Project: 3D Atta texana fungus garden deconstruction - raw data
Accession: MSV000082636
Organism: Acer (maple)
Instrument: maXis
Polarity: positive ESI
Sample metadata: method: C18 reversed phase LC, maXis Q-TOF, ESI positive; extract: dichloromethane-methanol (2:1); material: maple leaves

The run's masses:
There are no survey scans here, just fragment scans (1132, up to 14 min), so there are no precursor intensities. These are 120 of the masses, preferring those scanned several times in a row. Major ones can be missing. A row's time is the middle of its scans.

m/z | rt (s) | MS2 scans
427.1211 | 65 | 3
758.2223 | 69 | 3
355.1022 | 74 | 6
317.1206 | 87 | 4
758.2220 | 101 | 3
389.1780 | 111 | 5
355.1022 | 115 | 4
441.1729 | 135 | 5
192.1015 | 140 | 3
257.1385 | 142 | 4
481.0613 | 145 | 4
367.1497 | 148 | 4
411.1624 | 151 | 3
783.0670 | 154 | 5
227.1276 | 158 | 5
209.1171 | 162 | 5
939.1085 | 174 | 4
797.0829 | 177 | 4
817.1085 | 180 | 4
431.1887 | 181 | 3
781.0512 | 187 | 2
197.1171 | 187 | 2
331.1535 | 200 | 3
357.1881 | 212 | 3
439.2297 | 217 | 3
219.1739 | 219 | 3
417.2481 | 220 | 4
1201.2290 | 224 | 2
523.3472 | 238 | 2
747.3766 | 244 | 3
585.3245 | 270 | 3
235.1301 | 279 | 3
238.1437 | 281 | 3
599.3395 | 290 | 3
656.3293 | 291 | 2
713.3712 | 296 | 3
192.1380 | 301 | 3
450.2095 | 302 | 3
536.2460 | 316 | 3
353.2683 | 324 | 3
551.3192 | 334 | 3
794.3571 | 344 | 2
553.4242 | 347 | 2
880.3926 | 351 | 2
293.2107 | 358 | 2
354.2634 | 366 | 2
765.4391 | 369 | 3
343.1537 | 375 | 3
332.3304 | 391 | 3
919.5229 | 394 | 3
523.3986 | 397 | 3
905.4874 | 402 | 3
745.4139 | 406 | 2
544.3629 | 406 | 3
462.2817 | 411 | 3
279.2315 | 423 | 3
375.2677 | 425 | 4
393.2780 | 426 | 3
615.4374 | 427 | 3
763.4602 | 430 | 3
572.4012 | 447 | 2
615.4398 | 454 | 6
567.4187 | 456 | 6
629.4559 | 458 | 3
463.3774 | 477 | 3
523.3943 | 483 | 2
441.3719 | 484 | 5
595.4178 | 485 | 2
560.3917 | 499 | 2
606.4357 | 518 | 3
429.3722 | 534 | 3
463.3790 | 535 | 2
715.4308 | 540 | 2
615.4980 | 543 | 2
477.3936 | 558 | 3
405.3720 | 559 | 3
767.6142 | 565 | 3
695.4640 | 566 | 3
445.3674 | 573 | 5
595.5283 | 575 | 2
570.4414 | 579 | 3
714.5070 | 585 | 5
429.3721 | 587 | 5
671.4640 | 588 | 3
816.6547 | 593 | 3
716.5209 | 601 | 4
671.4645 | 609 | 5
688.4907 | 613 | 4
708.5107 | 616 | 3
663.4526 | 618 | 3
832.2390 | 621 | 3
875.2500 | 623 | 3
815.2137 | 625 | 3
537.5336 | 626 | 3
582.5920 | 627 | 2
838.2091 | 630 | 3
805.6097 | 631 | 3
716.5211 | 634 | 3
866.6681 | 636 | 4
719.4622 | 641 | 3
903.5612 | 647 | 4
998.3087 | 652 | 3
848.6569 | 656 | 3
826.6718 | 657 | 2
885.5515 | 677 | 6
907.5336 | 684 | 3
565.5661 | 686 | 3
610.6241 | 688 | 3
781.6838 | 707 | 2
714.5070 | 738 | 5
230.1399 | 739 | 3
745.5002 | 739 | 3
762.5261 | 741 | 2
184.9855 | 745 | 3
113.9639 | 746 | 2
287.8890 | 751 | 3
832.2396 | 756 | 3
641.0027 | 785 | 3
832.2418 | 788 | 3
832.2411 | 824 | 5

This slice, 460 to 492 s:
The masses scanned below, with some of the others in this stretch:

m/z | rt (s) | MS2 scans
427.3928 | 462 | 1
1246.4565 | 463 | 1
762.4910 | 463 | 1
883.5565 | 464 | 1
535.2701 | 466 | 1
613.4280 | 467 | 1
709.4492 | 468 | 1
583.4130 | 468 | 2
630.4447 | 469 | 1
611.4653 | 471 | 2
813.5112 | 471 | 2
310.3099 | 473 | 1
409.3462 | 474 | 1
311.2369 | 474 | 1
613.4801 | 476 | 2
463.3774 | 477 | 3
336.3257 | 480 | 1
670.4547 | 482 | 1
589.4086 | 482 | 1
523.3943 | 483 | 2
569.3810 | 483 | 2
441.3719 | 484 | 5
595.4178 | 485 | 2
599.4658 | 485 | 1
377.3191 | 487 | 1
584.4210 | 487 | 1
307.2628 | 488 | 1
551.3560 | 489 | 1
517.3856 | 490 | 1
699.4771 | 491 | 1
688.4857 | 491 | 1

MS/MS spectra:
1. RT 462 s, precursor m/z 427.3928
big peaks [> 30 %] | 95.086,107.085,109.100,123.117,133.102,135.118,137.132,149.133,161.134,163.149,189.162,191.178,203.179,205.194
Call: C30H51O+; most likely C30H50O as [M+H]+. No structure assigned. Confidence 0.92. Class: Prenol lipids.
Assigned peaks:
m/z 203.179 C15H23+
m/z 191.178 C14H23+
m/z 163.149 C12H19+
m/z 149.133 C11H17+
m/z 137.132 C10H17+
m/z 135.118 C10H15+
m/z 133.102 C10H13+
m/z 123.117 C9H15+
m/z 109.100 C8H13+
m/z 107.085 C8H11+
m/z 95.086 C7H11+

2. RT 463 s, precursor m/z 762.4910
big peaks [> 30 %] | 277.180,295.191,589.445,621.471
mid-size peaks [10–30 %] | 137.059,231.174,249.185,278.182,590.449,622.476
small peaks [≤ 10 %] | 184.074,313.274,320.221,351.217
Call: Tentative composition C39H73NO11P+. Confidence 0.58.
Assigned peaks:
m/z 621.471 C37H65O7+
m/z 589.445 C36H61O6+
m/z 351.217 C20H31O5+
m/z 320.221 C19H30NO3+
m/z 313.274 C19H37O3+
m/z 295.191 C17H27O4+
m/z 277.180 C17H25O3+
m/z 249.185 C16H25O2+
m/z 231.174 C16H23O+
m/z 184.074 C5H15NO4P+
m/z 137.059 C8H9O2+

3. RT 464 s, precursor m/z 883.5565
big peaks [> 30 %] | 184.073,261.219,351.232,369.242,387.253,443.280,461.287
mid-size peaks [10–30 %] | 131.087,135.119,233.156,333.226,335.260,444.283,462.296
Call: Formula: undetermined. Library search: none.

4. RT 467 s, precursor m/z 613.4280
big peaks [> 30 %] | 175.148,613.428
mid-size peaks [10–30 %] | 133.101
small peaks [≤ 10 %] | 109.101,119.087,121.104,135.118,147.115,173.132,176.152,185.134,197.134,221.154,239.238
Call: Low-mass fragments fit 173.132 C13H17+, 133.101 C10H13+, 109.101 C8H13+. Formula: undetermined. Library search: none.

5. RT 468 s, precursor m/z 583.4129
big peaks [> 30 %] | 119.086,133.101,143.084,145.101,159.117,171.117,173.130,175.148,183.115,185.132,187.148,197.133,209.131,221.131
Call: Tentative composition C40H55O3+. Confidence 0.57.
Assigned peaks:
m/z 197.133 C15H17+
m/z 187.148 C14H19+
m/z 185.132 C14H17+
m/z 175.148 C13H19+
m/z 171.117 C13H15+
m/z 159.117 C12H15+
m/z 145.101 C11H13+
m/z 133.101 C10H13+
m/z 119.086 C9H11+
Candidates for C40H54O3 [M+H]+, with the chance of each:
Adonixanthin, CC(C=CC=C(C)C=CC1=C(C)CC(O)CC1(C)C)=CC=CC=C(C)C=CC=C(C)C=CC1=C(C)C(=O)C(O)CC1(C)C: 13%
other: 87%

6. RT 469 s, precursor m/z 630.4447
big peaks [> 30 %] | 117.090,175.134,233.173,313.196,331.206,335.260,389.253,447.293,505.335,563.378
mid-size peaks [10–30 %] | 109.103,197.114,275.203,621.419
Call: Formula: undetermined. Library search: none.

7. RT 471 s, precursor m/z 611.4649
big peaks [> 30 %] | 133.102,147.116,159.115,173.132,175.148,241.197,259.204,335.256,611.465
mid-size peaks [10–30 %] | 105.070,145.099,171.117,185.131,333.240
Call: Composition C39H63O5+; not identified further. A better scan would help confirm this.

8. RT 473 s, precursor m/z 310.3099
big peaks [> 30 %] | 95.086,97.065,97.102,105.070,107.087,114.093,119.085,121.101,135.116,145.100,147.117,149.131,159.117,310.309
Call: Tentative composition C20H40NO+.

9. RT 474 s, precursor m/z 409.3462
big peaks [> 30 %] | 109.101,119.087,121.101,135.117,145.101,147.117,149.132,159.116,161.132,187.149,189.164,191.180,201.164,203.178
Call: Composition C29H45O+; not identified further. May be an in-source fragment. Confidence 1.00.
Assigned peaks:
m/z 203.178 C15H23+
m/z 201.164 C15H21+
m/z 191.180 C14H23+
m/z 189.164 C14H21+
m/z 187.149 C14H19+
m/z 161.132 C12H17+
m/z 159.116 C12H15+
m/z 149.132 C11H17+
m/z 147.117 C11H15+
m/z 145.101 C11H13+
m/z 135.117 C10H15+
m/z 121.101 C9H13+
m/z 109.101 C8H13+

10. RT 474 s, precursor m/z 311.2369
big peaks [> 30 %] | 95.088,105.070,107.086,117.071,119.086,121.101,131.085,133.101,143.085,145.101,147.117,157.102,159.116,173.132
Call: Tentative composition C22H31O+. Confidence 0.53.
Assigned peaks:
m/z 173.132 C13H17+
m/z 159.116 C12H15+
m/z 157.102 C12H13+
m/z 147.117 C11H15+
m/z 145.101 C11H13+
m/z 143.085 C11H11+
m/z 133.101 C10H13+
m/z 131.085 C10H11+
m/z 121.101 C9H13+
m/z 119.086 C9H11+
m/z 107.086 C8H11+
m/z 105.070 C8H9+

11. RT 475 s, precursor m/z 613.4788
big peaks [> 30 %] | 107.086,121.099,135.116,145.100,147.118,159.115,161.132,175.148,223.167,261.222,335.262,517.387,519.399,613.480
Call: Composition C39H65O5+; not identified further. A better scan would help confirm this.

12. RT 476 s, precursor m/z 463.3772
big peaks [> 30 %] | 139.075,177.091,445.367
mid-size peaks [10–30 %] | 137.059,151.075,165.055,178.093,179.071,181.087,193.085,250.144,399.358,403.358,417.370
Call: Tentative composition C29H51O4+. Confidence 0.81.
Assigned peaks:
m/z 445.367 C29H49O3+ (loss of H2O)
m/z 417.370 C28H49O2+ (loss of CH2O2)
m/z 403.358 C27H47O2+ (loss of C2H4O2)
m/z 193.085 C11H13O3+
m/z 181.087 C10H13O3+
m/z 177.091 C11H13O2+
m/z 165.055 C9H9O3+
m/z 151.075 C9H11O2+
m/z 139.075 C8H11O2+
m/z 137.059 C8H9O2+

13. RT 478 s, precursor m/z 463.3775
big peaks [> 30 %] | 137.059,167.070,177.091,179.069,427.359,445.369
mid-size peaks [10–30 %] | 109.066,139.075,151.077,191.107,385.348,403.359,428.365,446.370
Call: C29H51O4+; most likely C29H50O4 as [M+H]+. No structure assigned. Confidence 0.75.
Assigned peaks:
m/z 445.369 C29H49O3+ (loss of H2O)
m/z 428.365 C29H48O2+•
m/z 427.359 C29H47O2+ (loss of 2 H2O)
m/z 403.359 C27H47O2+ (loss of C2H4O2)
m/z 385.348 C27H45O+ (loss of C2H6O3)
m/z 191.107 C12H15O2+
m/z 179.069 C10H11O3+
m/z 177.091 C11H13O2+
m/z 167.070 C9H11O3+
m/z 139.075 C8H11O2+
m/z 137.059 C8H9O2+
Candidates for C29H50O4 [M+H]+, with the chance of each:
Alpha-Tocospiro A, CC(=O)C1(O)C(C)=C(C)C(=O)C12CCC(C)(CCCC(C)CCCC(C)CCCC(C)C)O2: 28%
CC(=O)C12OC(C)(CCCC(C)CCCC(C)CCCC(C)C)CCC1(O)C(=O)C(C)=C2C: 14%
CC1=C(C)C(=O)C2(CCC(C)(O)CCCC(C)CCCC(C)CCCC(C)C)OC2(C)C1=O: 4%
CC1=C(C)C(=O)C2(CCC(C)(CCCC(C)CCCC(C)CCCC(C)C)O2)C(C)(O)C1=O: 3%
other: 51%

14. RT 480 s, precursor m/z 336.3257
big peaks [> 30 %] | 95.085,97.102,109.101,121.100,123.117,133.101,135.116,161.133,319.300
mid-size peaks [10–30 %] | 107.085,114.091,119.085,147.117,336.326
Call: A weak lead: FA 22:2 amide, C22H41NO, [M+H]+. Confidence 0.73.
Assigned peaks:
m/z 336.326 C22H42NO+ precursor
m/z 319.300 C22H39O+ (loss of NH3)
m/z 161.133 C12H17+
m/z 147.117 C11H15+
m/z 135.116 C10H15+
m/z 133.101 C10H13+
m/z 123.117 C9H15+
m/z 121.100 C9H13+
m/z 119.085 C9H11+
m/z 114.091 C6H12NO+
m/z 109.101 C8H13+
m/z 107.085 C8H11+
m/z 95.085 C7H11+

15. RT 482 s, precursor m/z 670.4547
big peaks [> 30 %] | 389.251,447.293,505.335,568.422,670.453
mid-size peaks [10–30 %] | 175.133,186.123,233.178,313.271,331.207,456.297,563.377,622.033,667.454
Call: Formula: undetermined. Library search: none.

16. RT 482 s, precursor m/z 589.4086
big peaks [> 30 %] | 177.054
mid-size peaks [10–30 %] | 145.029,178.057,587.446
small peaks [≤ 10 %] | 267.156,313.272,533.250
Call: Tentative composition C35H57O7+. The call may need more than this one scan. Confidence 0.60.
Assigned peaks:
m/z 313.272 C19H37O3+
m/z 177.054 C10H9O3+
m/z 145.029 C9H5O2+
Candidates for C35H56O7 [M+H]+, with the chance of each:
COc1cc(C=CC(=O)OCC2COC(=O)CCCCCCCCCCCCCCCCCCCCCO2)ccc1O: 21%
other: 79%

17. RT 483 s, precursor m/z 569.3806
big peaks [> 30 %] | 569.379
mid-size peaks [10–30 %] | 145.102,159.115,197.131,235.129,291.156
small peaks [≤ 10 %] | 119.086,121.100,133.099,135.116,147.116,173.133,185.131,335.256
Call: C33H54NaO6+; most likely C33H54O6 as [M+Na]+. No structure assigned. Confidence 0.95.
Assigned peaks:
m/z 569.379 C33H54NaO6+ precursor
m/z 335.256 C19H36NaO3+
m/z 291.156 C15H24NaO4+
m/z 185.131 C14H17+
m/z 173.133 C13H17+
m/z 147.116 C11H15+
m/z 145.102 C11H13+
m/z 119.086 C9H11+

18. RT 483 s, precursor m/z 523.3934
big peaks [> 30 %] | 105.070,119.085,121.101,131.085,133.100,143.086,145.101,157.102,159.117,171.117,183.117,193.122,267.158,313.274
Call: Low-mass fragments fit 171.117 C13H15+, 159.117 C12H15+, 145.101 C11H13+, 143.086 C11H11+, 131.085 C10H11+, 121.101 C9H13+, 119.085 C9H11+, 105.070 C8H9+. Formula: undetermined. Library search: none.

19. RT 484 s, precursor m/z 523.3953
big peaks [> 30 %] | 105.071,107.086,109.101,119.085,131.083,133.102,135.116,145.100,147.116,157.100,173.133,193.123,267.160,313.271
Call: Low-mass fragments fit 173.133 C13H17+, 147.116 C11H15+, 133.102 C10H13+, 109.101 C8H13+, 107.086 C8H11+. Formula: undetermined. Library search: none.

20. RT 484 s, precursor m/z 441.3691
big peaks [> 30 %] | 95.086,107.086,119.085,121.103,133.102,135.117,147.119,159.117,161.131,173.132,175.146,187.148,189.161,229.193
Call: Low-mass fragments fit 173.132 C13H17+, 159.117 C12H15+, 135.117 C10H15+, 119.085 C9H11+, 95.086 C7H11+. Formula: undetermined. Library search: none.

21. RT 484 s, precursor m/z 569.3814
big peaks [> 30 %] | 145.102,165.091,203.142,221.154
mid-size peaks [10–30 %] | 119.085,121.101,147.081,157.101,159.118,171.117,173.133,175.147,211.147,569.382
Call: C33H54NaO6+; most likely C33H54O6 as [M+Na]+. No structure assigned. A better scan would help confirm this. Confidence 0.91.
Assigned peaks:
m/z 569.382 C33H54NaO6+ precursor
m/z 221.154 C14H21O2+
m/z 203.142 C14H19O+
m/z 175.147 C13H19+
m/z 171.117 C13H15+
m/z 165.091 C10H13O2+
m/z 157.101 C12H13+
m/z 147.081 C10H11O+
m/z 145.102 C11H13+
m/z 121.101 C9H13+
m/z 119.085 C9H11+

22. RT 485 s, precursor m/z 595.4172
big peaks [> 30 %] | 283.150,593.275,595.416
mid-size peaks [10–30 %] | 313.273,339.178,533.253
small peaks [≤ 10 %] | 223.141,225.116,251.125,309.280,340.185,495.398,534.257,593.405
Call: C32H60NaO8+; most likely C32H60O8 as [M+Na]+. No structure assigned.

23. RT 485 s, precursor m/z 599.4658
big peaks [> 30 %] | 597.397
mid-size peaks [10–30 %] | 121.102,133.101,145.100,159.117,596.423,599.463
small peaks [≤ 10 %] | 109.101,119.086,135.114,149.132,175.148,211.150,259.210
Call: Tentative composition C38H63O5+.

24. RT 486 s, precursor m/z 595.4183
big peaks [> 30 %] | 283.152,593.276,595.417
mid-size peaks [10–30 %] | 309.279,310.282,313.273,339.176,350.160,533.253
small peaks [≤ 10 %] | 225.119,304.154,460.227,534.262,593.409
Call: C32H60NaO8+; most likely C32H60O8 as [M+Na]+. No structure assigned.

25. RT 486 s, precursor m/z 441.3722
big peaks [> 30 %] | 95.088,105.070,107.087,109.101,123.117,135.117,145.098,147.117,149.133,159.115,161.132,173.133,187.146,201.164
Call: Tentative composition C30H49O2+. A better scan would help confirm this. Confidence 0.85.
Assigned peaks:
m/z 201.164 C15H21+
m/z 161.132 C12H17+
m/z 149.133 C11H17+
m/z 147.117 C11H15+
m/z 135.117 C10H15+
m/z 123.117 C9H15+
m/z 109.101 C8H13+
m/z 105.070 C8H9+

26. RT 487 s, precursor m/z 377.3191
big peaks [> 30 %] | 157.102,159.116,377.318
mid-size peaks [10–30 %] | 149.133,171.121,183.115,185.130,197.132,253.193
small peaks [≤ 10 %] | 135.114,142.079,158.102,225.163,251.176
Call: Tentative composition C28H41+. A better scan would help confirm this.

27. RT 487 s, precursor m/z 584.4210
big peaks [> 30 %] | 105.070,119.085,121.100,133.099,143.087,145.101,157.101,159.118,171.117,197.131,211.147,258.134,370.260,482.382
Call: Low-mass fragments fit 171.117 C13H15+, 159.118 C12H15+, 157.101 C12H13+, 145.101 C11H13+, 119.085 C9H11+, 105.070 C8H9+. Formula: undetermined. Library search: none.

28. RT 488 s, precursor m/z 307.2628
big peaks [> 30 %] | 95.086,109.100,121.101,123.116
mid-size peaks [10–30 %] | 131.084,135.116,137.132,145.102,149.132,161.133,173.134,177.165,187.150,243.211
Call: C20H35O2+; most likely C20H34O2 as [M+H]+. No structure assigned. Confidence 0.85.
Assigned peaks:
m/z 243.211 C18H27+
m/z 177.165 C13H21+
m/z 161.133 C12H17+
m/z 149.132 C11H17+
m/z 145.102 C11H13+
m/z 137.132 C10H17+
m/z 135.116 C10H15+
m/z 131.084 C10H11+
m/z 123.116 C9H15+
m/z 121.101 C9H13+
m/z 109.100 C8H13+
m/z 95.086 C7H11+

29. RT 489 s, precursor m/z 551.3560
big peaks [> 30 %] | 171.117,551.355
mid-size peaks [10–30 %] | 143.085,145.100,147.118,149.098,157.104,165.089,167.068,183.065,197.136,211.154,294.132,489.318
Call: Tentative composition C31H51O8+.

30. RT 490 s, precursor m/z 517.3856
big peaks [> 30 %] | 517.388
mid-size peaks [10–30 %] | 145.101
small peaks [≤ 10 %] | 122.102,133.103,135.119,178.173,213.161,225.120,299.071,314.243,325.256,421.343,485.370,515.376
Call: Low-mass fragments fit 145.101 C11H13+. Formula: undetermined. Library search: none.

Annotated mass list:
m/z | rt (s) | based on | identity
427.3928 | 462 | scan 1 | probably C30H50O [M+H]+
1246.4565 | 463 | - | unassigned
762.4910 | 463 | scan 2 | tentatively C39H73NO11P+
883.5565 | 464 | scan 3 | unassigned
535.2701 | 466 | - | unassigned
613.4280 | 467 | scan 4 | unassigned
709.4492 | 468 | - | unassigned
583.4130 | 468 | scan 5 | tentatively C40H55O3+
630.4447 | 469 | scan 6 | unassigned
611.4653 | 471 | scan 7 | probably C39H63O5+
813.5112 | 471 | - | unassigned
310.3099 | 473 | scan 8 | tentatively C20H40NO+
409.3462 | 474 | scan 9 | C29H45O+
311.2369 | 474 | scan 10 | tentatively C22H31O+
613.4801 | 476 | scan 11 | probably C39H65O5+
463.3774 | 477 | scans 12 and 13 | probably C29H50O4 [M+H]+
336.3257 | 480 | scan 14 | tentatively FA 22:2 amide, C22H41NO [M+H]+, usually a lab contaminant
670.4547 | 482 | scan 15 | unassigned
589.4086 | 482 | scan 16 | tentatively C35H57O7+
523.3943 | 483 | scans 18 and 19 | unassigned
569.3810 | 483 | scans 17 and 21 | probably C33H54O6 [M+Na]+
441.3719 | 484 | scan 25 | tentatively C30H49O2+
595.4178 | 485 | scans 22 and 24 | probably C32H60O8 [M+Na]+
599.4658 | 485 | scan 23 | tentatively C38H63O5+
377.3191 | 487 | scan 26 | tentatively C28H41+
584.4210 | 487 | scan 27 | unassigned
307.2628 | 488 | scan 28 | probably C20H34O2 [M+H]+
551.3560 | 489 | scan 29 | tentatively C31H51O8+
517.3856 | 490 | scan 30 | unassigned
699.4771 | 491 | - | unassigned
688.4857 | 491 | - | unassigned